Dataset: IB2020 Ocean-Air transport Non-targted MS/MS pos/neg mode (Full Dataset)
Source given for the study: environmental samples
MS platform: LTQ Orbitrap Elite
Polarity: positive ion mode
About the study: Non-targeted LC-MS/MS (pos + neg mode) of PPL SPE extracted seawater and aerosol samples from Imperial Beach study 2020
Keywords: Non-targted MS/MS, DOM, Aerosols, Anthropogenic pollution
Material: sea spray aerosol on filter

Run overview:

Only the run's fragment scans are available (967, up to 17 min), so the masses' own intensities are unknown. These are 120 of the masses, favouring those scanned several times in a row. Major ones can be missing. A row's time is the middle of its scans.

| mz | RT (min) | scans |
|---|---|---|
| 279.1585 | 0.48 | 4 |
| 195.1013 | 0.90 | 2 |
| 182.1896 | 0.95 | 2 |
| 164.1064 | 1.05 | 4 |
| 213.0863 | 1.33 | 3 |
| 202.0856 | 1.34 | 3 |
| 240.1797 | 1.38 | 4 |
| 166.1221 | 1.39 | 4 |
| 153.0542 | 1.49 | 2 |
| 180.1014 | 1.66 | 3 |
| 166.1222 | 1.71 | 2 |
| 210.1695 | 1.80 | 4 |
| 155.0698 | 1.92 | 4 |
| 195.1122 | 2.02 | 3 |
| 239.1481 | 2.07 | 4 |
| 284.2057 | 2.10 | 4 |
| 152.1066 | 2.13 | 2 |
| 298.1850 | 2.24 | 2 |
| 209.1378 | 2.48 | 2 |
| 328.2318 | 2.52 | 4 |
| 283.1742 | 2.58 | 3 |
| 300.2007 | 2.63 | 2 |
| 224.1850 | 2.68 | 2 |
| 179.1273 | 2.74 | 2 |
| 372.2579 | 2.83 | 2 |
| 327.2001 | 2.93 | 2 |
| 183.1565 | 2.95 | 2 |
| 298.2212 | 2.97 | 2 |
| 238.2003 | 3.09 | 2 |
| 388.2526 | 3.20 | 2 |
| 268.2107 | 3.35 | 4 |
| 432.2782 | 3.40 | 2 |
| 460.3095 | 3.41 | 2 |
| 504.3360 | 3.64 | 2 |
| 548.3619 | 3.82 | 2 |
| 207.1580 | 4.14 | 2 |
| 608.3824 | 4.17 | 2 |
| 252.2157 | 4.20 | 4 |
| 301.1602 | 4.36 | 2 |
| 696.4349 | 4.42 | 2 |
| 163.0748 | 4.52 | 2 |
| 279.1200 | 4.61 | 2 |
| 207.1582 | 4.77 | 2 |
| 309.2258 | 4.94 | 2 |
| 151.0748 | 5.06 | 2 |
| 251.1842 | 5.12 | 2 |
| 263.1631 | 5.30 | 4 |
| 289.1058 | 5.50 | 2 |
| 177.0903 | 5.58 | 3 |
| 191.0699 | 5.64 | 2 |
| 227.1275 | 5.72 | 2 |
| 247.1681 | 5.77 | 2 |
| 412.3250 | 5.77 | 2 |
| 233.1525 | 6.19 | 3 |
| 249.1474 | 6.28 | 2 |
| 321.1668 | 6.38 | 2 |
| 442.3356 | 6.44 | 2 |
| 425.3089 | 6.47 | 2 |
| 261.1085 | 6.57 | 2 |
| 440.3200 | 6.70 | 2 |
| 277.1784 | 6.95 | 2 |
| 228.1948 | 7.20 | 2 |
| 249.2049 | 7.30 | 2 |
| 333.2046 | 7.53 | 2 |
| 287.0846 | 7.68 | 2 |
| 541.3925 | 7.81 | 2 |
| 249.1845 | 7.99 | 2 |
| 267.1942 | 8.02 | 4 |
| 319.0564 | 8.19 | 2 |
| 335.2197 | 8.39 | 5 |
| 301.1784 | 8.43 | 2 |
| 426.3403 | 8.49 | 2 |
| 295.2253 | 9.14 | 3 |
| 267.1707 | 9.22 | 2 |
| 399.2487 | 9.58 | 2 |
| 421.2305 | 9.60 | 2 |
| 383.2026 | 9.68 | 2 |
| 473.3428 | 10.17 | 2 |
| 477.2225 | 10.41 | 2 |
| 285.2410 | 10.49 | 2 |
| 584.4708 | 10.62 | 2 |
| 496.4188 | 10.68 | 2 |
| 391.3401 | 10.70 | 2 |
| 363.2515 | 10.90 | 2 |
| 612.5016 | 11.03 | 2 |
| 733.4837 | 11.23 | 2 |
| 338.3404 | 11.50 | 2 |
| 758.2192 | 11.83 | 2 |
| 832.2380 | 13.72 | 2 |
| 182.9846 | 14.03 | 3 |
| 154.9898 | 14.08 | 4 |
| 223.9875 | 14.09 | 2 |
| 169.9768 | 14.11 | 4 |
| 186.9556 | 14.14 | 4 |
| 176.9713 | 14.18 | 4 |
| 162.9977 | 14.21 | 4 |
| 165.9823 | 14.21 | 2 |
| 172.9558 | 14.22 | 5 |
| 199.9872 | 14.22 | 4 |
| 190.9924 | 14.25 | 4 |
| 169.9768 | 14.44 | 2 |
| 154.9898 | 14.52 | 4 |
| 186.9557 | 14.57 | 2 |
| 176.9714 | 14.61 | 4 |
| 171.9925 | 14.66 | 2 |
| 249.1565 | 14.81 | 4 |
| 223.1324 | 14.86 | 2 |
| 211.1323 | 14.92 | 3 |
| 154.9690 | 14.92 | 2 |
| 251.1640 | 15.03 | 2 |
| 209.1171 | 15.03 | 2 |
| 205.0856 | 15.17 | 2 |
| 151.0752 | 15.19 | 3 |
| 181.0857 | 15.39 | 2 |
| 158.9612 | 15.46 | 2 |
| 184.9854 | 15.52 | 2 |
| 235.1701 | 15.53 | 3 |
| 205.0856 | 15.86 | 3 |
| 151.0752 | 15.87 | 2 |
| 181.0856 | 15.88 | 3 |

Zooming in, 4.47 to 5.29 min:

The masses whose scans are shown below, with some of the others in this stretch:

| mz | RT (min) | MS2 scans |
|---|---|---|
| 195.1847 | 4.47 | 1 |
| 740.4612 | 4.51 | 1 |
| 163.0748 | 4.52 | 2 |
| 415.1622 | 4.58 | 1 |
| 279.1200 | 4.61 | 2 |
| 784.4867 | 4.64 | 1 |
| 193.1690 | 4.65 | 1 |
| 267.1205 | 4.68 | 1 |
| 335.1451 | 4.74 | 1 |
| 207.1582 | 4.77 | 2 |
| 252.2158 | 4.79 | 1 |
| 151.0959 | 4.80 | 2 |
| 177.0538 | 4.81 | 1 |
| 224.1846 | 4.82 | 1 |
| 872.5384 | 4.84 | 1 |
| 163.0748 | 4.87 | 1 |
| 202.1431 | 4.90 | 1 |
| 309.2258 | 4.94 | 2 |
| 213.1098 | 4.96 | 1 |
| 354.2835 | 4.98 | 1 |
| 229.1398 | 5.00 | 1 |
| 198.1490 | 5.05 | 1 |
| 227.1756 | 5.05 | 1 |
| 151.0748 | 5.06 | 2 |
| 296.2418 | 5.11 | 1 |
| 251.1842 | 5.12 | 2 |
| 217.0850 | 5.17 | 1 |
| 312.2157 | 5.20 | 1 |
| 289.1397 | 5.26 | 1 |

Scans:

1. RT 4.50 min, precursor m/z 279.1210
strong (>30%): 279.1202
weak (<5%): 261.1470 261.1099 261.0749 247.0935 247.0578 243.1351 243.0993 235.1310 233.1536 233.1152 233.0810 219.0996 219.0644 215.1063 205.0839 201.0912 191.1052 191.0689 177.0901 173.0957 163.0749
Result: Precursor loses H2O to 261.1099, 2 H2O to 243.0993, CH2O2 to 233.1152, C2H4O2 to 219.0996. Best ion formula, uncertain: C15H19O5+. Possibly formed in the source.

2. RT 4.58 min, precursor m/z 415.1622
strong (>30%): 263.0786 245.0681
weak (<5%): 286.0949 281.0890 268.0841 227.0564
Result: Reads as metal adduct ion.

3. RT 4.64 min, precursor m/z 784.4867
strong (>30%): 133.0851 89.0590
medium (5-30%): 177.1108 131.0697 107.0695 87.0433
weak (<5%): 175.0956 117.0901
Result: [M+NH4]+ of C34H70O18, probably HO-PEG17-OH, OCCOCCOCCOCCOCCOCCOCCOCCOCCOCCOCCOCCOCCOCCOCCOCCOCCO.
Ranked candidates for C34H70O18 [M+NH4]+: HO-PEG17-OH, OCCOCCOCCOCCOCCOCCOCCOCCOCCOCCOCCOCCOCCOCCOCCOCCOCCO 0.87 | not listed 0.13

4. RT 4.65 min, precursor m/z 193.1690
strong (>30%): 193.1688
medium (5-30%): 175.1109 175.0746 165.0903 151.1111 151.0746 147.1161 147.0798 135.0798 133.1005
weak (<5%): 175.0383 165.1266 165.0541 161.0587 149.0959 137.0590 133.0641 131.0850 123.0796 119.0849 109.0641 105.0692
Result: By mass alone: 147.1161 C11H15+, 133.1005 C10H13+, 119.0849 C9H11+, 105.0692 C8H9+. No formula scored well. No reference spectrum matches.

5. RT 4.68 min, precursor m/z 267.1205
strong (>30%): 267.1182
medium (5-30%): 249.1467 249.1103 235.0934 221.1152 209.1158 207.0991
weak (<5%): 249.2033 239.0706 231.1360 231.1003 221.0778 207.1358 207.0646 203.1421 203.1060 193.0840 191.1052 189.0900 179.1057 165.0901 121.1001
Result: Precursor loses H2O to 249.1103, CH4O to 235.0934, CH2O2 to 221.1152, C2H4O2 to 207.0991. By mass alone: 165.0901 C10H13O2+, 121.1001 C9H13+. No formula scored well. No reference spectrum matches.

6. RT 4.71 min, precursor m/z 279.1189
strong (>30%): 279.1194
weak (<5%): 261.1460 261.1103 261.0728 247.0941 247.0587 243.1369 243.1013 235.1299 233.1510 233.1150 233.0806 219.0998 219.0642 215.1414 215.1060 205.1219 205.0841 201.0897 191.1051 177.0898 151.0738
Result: Precursor loses CO2 to 235.1299. No formula scored well. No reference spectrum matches.

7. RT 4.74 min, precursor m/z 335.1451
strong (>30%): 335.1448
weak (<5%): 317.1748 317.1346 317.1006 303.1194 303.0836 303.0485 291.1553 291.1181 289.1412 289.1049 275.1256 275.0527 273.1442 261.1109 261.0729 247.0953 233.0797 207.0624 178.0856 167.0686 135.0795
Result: Precursor loses H2O to 317.1346, CH4O to 303.1194, CO2 to 291.1553. Best ion formula, uncertain: C16H24NaO6+.
Ranked candidates for C16H24O6 [M+Na]+: COC1=C(OC)C(O)C(CC=C(C)CCC(=O)O)C(C)C1=O 0.14 | COC1=C(OC)C(O)C(CCC(C)=CCC(=O)O)C(C)C1=O 0.08 | not listed 0.78

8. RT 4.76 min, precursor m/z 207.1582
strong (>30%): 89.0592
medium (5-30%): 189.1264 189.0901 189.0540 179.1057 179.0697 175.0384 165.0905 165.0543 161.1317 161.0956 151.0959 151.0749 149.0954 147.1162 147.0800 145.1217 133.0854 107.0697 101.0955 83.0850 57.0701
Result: Precursor loses C4H8 to 151.0959. [M+H]+ of C10H22O4; best candidate, uncertain: Triethylene glycol monobutyl ether, CCCCOCCOCCOCCO.
Ranked candidates for C10H22O4 [M+H]+: Triethylene glycol monobutyl ether, CCCCOCCOCCOCCO 0.64 | not listed 0.36

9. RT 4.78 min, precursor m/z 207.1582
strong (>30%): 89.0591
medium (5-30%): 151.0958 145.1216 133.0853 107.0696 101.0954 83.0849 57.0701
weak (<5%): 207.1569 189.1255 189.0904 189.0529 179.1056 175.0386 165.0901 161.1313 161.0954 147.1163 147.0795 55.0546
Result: Precursor loses C4H8 to 151.0958. [M+H]+ of C10H22O4; best candidate, uncertain: Triethylene glycol monobutyl ether, CCCCOCCOCCOCCO.
Ranked candidates for C10H22O4 [M+H]+: Triethylene glycol monobutyl ether, CCCCOCCOCCOCCO 0.64 | not listed 0.36

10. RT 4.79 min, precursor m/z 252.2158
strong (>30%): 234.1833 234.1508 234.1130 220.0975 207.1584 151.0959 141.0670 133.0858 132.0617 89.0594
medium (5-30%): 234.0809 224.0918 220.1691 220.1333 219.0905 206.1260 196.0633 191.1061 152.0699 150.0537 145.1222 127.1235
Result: Precursor loses C2H7N to 207.1584. Ion formula C12H30NO4+; adduct and structure open. This scan alone may not settle the call.

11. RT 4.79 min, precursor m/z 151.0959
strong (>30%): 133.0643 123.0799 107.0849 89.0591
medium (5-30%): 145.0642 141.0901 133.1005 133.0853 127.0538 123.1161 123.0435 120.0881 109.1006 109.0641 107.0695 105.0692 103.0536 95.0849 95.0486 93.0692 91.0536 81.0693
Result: Ion formula C6H15O4+; adduct and structure open. Possibly formed in the source.

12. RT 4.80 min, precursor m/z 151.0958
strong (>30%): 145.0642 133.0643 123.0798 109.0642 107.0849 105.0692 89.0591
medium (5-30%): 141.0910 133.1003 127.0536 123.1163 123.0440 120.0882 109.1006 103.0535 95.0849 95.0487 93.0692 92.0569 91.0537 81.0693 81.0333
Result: Ion formula C6H15O4+; adduct and structure open. Possibly formed in the source.

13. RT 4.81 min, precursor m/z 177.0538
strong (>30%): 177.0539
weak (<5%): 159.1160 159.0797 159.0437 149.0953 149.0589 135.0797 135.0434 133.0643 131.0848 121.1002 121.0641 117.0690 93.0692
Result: Precursor loses H2O to 159.0437, CO to 149.0589, C2H2O to 135.0434, CO2 to 133.0643. Best ion formula, uncertain: C10H9O3+. The call may need more than this one scan.

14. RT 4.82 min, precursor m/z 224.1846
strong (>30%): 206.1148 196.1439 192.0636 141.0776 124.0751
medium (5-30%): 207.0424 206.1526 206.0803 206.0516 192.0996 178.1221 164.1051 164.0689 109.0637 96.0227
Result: Best ion formula, uncertain: C10H26NO4+. Another ion of the same compound would help confirm this.

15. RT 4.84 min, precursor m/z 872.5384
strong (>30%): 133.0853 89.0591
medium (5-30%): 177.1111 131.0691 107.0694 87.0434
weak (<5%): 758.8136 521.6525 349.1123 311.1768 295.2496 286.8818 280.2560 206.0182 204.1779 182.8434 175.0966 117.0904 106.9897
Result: Peaks explained: 177.1111 C8H17O4+, 133.0853 C6H13O3+, 131.0691 C6H11O3+, 107.0694 C4H11O3+, 89.0591 C4H9O2+, 87.0434 C4H7O2+. [M+NH4]+ of C38H78O20, probably OCCOCCOCCOCCOCCOCCOCCOCCOCCOCCOCCOCCOCCOCCOCCOCCOCCOCCOCCO.
Ranked candidates for C38H78O20 [M+NH4]+: OCCOCCOCCOCCOCCOCCOCCOCCOCCOCCOCCOCCOCCOCCOCCOCCOCCOCCOCCO 0.73 | not listed 0.27

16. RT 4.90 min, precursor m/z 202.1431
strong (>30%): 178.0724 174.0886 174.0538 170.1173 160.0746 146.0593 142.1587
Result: Precursor loses CH4O to 170.1173. Best ion formula, uncertain: C10H20NO3+. This scan alone may not settle the call.

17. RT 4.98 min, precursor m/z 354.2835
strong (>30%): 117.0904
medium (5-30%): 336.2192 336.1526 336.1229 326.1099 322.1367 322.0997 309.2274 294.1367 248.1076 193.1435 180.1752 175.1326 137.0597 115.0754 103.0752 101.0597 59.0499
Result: Ion C17H40NO6+, likely [M+NH4]+ of C17H36O6; structure open. This scan alone may not settle the call.
Ranked candidates for C17H36O6 [M+NH4]+: CCOCC(C)OCC(C)OCC(C)OCC(C)OCC(C)O 0.15 | CCOC(C)COC(C)COC(C)COC(C)COC(C)CO 0.11 | not listed 0.74

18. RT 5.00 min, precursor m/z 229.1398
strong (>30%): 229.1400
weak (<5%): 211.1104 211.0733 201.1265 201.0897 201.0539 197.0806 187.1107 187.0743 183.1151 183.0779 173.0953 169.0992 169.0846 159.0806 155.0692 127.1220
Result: Best ion formula, uncertain: C10H22NaO4+. Another ion of the same compound would help confirm this.

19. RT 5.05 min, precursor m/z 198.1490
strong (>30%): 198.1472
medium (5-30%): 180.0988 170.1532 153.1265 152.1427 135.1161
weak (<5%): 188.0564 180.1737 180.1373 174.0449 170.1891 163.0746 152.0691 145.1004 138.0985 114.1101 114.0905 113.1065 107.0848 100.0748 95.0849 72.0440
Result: Precursor loses H2O to 180.1373, CO to 170.1532, CH3NO to 153.1265, CH2O2 to 152.1427. By mass alone: 170.1532 C10H20NO+, 153.1265 C10H17O+, 152.1427 C10H18N+, 135.1161 C10H15+, 114.0905 C6H12NO+. No formula scored well. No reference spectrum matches.

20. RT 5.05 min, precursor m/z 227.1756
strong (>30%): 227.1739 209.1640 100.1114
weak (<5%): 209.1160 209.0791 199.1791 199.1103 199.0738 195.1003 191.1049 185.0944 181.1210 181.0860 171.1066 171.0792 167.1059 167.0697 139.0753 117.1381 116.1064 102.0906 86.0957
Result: Precursor loses H2O to 209.1640. By mass alone: 102.0906 C5H12NO+, 100.1114 C6H14N+. No formula scored well. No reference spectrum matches.

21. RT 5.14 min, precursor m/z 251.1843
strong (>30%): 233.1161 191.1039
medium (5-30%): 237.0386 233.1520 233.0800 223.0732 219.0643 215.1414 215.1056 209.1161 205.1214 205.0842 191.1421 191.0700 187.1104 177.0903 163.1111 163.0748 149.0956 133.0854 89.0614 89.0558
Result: Ion formula C12H27O5+; adduct and structure open. This scan alone may not settle the call.

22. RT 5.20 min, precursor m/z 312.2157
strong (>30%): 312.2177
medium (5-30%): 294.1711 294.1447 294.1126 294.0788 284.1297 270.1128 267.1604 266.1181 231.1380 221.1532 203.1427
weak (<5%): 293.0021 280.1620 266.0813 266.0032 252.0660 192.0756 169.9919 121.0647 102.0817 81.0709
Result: Precursor loses C3H9NO2 to 221.1532. Best ion formula, uncertain: C17H30NO4+.

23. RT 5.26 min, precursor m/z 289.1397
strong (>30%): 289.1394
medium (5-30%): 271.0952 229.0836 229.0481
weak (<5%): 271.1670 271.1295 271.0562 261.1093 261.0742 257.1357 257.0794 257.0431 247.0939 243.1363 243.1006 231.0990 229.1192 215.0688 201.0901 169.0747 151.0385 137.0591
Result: Precursor loses H2O to 271.1295, C2H4 to 261.1093, C3H6 to 247.0939, C2H4O2 to 229.1192. Best ion formula, uncertain: C15H22NaO4+.

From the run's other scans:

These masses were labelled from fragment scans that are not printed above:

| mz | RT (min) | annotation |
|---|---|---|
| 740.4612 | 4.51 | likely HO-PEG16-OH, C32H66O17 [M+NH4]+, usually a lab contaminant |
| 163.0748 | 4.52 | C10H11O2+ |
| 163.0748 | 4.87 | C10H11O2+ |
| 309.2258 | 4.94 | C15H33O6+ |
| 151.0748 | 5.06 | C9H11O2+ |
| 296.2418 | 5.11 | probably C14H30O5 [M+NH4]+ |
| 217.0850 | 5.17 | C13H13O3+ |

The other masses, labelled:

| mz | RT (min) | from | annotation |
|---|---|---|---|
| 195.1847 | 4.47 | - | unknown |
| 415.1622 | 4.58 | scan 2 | probably a metal adduct ion |
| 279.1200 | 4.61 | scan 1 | tentatively C15H19O5+ |
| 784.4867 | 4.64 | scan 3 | likely HO-PEG17-OH, C34H70O18 [M+NH4]+, usually a lab contaminant |
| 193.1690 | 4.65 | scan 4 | unknown |
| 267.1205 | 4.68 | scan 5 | unknown |
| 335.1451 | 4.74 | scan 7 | tentatively C16H24NaO6+ |
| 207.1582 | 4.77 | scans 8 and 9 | tentatively Triethylene glycol monobutyl ether, C10H22O4 [M+H]+, usually a lab contaminant |
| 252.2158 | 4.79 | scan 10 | probably C12H30NO4+ |
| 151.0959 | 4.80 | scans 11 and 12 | probably C6H15O4+ |
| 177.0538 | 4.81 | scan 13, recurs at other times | tentatively C10H9O3+ (perhaps background, or a peak's tail) |
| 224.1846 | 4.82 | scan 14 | tentatively C10H26NO4+ |
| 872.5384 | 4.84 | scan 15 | likely OCCOCCOCCOCCOCCOCCOCCOCCOCCOCCOCCOCCOCCOCCOCCOCCOCCOCCOCCO, C38H78O20 [M+NH4]+, usually a lab contaminant |
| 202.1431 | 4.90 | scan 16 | tentatively C10H20NO3+ |
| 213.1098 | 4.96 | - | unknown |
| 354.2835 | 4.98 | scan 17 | probably C17H36O6 [M+NH4]+ |
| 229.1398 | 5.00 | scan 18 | tentatively C10H22NaO4+ |
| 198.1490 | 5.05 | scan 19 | unknown |
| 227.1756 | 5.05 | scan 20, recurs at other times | unknown (perhaps background, or a peak's tail) |
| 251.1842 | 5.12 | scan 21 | probably C12H27O5+ |
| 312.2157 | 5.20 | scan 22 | tentatively C17H30NO4+ |
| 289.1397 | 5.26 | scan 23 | tentatively C15H22NaO4+ |